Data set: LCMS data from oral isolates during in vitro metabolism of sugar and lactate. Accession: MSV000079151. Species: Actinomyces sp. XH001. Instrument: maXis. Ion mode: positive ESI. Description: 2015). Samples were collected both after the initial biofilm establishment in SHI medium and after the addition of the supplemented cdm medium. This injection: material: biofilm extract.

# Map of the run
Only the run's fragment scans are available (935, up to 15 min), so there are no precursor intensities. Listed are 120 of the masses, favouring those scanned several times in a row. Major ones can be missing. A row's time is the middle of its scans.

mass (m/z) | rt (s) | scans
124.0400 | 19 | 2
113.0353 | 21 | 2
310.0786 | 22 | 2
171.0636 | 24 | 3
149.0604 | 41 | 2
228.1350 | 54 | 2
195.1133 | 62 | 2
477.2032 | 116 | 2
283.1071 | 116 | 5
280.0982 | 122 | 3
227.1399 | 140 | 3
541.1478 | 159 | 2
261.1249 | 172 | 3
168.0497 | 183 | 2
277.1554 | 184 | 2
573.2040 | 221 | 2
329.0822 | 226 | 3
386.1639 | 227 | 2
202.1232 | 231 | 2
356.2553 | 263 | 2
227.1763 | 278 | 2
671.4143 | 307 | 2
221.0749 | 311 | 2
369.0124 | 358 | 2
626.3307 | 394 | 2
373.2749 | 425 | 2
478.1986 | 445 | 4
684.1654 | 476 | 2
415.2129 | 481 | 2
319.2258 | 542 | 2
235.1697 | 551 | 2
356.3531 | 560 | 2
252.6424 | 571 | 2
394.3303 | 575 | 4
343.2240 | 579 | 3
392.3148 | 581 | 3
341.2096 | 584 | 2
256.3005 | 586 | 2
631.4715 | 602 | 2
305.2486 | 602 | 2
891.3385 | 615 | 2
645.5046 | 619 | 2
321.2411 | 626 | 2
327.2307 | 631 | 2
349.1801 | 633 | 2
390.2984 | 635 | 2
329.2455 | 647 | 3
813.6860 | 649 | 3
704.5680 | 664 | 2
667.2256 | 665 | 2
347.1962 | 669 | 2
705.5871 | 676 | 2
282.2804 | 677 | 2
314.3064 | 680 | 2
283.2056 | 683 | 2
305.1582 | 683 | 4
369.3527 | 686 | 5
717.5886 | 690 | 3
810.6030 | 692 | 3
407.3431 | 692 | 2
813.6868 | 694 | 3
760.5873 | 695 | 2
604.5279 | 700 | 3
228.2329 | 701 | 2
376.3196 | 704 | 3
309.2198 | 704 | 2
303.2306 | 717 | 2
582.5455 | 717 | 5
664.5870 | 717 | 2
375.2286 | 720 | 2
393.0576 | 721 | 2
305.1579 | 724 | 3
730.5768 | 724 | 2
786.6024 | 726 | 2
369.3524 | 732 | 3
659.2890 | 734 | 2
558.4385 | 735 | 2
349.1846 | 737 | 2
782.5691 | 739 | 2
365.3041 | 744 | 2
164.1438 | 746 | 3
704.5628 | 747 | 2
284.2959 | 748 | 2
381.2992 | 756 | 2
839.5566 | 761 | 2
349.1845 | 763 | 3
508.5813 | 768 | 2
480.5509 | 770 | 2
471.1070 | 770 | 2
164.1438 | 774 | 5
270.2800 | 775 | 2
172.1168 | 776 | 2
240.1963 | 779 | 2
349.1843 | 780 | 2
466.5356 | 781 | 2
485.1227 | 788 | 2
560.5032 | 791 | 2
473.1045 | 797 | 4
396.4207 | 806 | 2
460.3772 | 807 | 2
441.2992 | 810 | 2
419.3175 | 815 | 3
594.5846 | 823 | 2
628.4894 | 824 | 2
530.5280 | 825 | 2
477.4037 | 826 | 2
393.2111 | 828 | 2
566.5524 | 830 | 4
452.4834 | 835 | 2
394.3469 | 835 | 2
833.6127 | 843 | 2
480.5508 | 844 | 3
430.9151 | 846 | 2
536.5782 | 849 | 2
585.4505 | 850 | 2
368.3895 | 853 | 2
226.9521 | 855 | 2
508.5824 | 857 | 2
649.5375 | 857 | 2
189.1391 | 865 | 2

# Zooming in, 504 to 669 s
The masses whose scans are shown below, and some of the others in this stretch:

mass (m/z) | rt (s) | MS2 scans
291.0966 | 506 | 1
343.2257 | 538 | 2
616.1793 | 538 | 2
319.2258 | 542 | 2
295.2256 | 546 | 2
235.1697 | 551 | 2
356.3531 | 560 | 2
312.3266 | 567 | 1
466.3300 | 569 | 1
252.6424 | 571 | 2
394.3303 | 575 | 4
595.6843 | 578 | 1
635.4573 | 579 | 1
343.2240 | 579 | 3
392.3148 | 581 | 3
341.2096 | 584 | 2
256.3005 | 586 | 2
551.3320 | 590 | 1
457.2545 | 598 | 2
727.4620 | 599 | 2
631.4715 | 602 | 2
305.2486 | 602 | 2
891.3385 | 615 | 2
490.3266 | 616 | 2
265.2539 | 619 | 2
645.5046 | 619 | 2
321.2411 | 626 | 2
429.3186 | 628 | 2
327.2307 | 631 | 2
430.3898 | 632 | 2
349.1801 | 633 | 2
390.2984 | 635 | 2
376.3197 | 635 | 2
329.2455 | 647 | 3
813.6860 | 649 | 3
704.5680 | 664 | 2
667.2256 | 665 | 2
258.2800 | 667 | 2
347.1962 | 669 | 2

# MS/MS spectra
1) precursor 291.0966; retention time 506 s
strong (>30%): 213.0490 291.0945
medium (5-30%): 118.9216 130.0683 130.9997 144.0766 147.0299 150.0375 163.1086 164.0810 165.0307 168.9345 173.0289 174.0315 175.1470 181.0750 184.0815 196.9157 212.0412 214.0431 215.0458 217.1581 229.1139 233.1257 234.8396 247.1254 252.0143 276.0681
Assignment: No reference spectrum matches. No confident formula. Losses from the precursor: C6H6 to 213.0490.

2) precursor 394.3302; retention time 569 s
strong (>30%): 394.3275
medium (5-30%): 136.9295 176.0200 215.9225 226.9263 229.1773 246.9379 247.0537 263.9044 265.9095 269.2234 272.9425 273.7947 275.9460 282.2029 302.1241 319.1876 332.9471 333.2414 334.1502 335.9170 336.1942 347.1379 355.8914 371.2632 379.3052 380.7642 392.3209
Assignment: Tentative composition C22H45NNaO3+. This ion alone may not settle the call. Some main peaks are unassigned, so the spectrum may be mixed.

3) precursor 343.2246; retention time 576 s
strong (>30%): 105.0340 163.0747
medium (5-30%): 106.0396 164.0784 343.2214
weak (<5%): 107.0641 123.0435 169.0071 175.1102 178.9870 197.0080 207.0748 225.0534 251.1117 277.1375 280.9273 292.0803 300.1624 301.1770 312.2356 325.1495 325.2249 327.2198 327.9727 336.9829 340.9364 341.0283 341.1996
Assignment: Tentatively Grindelic acid, CC1=CCC2C(C)(C)CCCC2(C)C12CCC(C)(CC(=O)O)O2 (C20H32O3, [M+Na]+). A better scan would help confirm this. Confidence 0.56.
Peak assignments:
  105.0340: C7H5O+
  163.0747: C10H11O2+
  343.2214: C20H32NaO3+ precursor
Chance of each structure for C20H32O3 [M+Na]+:
  Grindelic acid, CC1=CCC2C(C)(C)CCCC2(C)C12CCC(C)(CC(=O)O)O2: 0.56
  none of these: 0.44

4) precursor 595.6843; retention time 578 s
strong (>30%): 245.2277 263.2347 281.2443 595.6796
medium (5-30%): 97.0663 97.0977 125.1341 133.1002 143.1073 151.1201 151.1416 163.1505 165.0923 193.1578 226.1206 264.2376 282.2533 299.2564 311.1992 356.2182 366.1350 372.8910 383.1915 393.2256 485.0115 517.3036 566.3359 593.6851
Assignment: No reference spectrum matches. No confident formula. By mass alone: 125.1341 C9H17+, 97.0663 C6H9O+.

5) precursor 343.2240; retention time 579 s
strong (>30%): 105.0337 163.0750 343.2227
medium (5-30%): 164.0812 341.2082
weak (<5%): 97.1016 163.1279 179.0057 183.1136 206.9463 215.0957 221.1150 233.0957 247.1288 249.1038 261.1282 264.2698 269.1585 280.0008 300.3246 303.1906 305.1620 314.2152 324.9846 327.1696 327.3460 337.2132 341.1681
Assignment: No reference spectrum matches. Candidate ion formulas, none certain: C17H31N2O5+ 0.23; C20H32NaO3+ 0.12.

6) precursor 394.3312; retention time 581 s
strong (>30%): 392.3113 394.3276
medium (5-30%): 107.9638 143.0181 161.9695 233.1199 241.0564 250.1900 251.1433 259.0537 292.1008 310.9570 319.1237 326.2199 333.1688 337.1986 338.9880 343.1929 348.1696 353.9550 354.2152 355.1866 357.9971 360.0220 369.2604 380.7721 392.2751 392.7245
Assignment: Composition C22H45NNaO3+; not identified further. This ion alone may not settle the call.

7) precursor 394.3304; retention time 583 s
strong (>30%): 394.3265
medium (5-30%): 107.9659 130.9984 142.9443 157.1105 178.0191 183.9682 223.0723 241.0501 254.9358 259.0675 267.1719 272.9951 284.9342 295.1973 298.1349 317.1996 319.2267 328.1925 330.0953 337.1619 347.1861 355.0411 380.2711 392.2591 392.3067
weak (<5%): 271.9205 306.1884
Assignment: Tentative composition C22H45NNaO3+. This ion alone may not settle the call.

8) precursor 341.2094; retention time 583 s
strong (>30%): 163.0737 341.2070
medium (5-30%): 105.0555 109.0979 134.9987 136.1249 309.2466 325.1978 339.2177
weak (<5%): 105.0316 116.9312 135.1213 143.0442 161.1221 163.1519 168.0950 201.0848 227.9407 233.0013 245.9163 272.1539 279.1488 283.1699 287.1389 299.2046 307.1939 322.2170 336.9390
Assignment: Tentative composition C22H29O3+. A better scan would help confirm this. Confidence 0.69.
Peak assignments:
  105.0316: C7H5O+
  105.0555: C4H9O3+
  163.0737: C10H11O2+
  283.1699: C19H23O2+
  341.2070: C22H29O3+ precursor

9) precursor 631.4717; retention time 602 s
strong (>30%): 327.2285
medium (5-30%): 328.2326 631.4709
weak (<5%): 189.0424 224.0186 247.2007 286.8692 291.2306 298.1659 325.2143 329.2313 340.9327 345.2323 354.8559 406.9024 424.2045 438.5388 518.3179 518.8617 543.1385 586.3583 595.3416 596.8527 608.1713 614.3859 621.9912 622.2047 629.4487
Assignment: Tentative composition C40H64NaO4+. Confidence 0.72.

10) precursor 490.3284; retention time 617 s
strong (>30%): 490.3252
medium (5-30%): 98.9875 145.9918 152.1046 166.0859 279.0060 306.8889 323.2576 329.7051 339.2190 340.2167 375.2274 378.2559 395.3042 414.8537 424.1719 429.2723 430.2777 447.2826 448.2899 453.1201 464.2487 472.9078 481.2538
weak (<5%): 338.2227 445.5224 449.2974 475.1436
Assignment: Likely the lipid LPE O-18:0 (C23H50NO6P, [M+Na]+). A better scan would help confirm this. Confidence 0.76.
Peak assignments:
  152.1046: C7H15NNaO+
  166.0859: C9H12NO2+
  375.2274: C17H37NaO5P+
  429.2723: C21H43NaO5P+
  447.2826: C21H45NaO6P+
  490.3252: C23H50NNaO6P+ precursor

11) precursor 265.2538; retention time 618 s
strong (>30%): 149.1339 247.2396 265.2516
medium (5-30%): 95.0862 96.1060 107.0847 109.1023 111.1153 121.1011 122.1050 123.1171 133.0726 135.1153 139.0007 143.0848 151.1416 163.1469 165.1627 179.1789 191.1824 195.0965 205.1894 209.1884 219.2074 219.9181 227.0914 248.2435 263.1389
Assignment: Composition C18H33O+; not identified further. Confidence 0.99.
Peak assignments:
  95.0862: C7H11+
  107.0847: C8H11+
  109.1023: C8H13+
  111.1153: C8H15+
  121.1011: C9H13+
  123.1171: C9H15+
  135.1153: C10H15+
  149.1339: C11H17+
  163.1469: C12H19+
  165.1627: C12H21+
  179.1789: C13H23+
  209.1884: C14H25O+
  247.2396: C18H31+
  265.2516: C18H33O+ precursor

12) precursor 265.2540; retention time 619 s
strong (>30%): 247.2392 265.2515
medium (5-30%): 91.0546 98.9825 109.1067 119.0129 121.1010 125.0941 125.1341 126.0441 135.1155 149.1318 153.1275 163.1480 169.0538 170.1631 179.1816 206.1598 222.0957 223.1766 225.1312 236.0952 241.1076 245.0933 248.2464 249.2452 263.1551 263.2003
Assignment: Tentative composition C18H33O+.

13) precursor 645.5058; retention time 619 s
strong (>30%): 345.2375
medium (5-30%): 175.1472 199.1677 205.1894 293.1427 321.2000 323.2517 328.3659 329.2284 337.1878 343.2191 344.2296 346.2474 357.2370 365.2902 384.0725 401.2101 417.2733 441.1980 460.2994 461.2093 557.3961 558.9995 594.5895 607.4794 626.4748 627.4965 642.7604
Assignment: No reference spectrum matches. Candidate ion formulas, none certain: C35H69N2O8+ 0.29.

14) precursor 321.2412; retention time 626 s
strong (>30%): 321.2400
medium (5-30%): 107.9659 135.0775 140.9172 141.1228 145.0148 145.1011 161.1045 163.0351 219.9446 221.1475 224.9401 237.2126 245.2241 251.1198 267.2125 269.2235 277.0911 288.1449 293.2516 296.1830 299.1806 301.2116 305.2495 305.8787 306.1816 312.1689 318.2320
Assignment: Tentative composition C20H33O3+. A better scan would help confirm this.

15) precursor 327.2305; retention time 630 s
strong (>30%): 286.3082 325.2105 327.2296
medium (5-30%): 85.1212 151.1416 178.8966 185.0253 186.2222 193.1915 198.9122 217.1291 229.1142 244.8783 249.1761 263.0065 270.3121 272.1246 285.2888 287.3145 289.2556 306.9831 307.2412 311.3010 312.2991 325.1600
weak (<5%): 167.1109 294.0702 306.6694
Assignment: Tentative composition C20H32NaO2+. This ion alone may not settle the call.

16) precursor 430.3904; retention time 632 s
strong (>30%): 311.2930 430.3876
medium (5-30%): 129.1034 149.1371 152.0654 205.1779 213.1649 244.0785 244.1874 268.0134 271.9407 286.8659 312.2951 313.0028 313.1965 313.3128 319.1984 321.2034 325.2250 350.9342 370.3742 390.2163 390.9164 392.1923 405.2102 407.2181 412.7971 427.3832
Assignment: Tentative composition C25H52NO4+.

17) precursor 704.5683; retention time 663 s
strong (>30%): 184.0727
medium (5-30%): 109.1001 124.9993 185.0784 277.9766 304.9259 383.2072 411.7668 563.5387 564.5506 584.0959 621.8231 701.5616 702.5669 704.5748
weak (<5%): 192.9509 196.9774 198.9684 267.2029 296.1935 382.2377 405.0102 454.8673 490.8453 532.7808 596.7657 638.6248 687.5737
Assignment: A weak lead: PC O-31:1, C39H78NO7P, [M+H]+. A better scan would help confirm this. Confidence 0.67.
Peak assignments:
  109.1001: C8H13+
  124.9993: C2H6O4P+
  184.0727: C5H15NO4P+
  563.5387: C37H71O3+

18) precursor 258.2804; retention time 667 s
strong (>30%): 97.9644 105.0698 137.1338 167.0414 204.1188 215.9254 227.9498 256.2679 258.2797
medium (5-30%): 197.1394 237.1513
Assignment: Tentative composition C16H36NO+. A better scan would help confirm this. Some main peaks are unassigned, so the spectrum may be mixed.

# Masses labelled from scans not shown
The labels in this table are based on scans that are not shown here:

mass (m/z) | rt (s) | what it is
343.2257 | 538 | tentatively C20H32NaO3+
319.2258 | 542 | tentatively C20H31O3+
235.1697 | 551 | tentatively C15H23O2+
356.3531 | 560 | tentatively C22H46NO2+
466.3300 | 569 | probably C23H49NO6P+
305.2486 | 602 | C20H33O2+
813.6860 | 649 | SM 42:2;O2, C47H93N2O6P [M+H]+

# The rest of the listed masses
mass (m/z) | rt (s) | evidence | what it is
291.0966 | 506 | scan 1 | unknown
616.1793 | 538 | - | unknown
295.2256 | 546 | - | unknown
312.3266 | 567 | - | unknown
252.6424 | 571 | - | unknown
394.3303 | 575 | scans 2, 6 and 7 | tentatively C22H45NNaO3+ (the spectrum may be mixed)
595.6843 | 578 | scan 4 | unknown
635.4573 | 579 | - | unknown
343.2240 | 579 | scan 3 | tentatively Grindelic acid, C20H32O3 [M+Na]+
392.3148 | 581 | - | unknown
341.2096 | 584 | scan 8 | tentatively C22H29O3+
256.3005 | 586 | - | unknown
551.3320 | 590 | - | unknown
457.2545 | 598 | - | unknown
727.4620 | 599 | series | likely a PEG-type polymer or detergent, one of a series 44.026 Da apart in neutral mass
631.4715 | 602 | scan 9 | tentatively C40H64NaO4+
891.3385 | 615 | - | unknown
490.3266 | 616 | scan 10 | likely LPE O-18:0, C23H50NO6P [M+Na]+
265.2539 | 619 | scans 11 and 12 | C18H33O+
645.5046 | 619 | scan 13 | unknown
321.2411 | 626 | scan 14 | tentatively C20H33O3+
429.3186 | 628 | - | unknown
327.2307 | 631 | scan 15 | tentatively C20H32NaO2+
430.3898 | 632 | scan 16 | tentatively C25H52NO4+
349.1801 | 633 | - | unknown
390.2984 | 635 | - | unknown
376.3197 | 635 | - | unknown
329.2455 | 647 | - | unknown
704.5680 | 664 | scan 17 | tentatively PC O-31:1, C39H78NO7P [M+H]+
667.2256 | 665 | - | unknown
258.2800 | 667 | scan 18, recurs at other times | tentatively C16H36NO+ (the spectrum may be mixed) (perhaps background, or a peak's tail)
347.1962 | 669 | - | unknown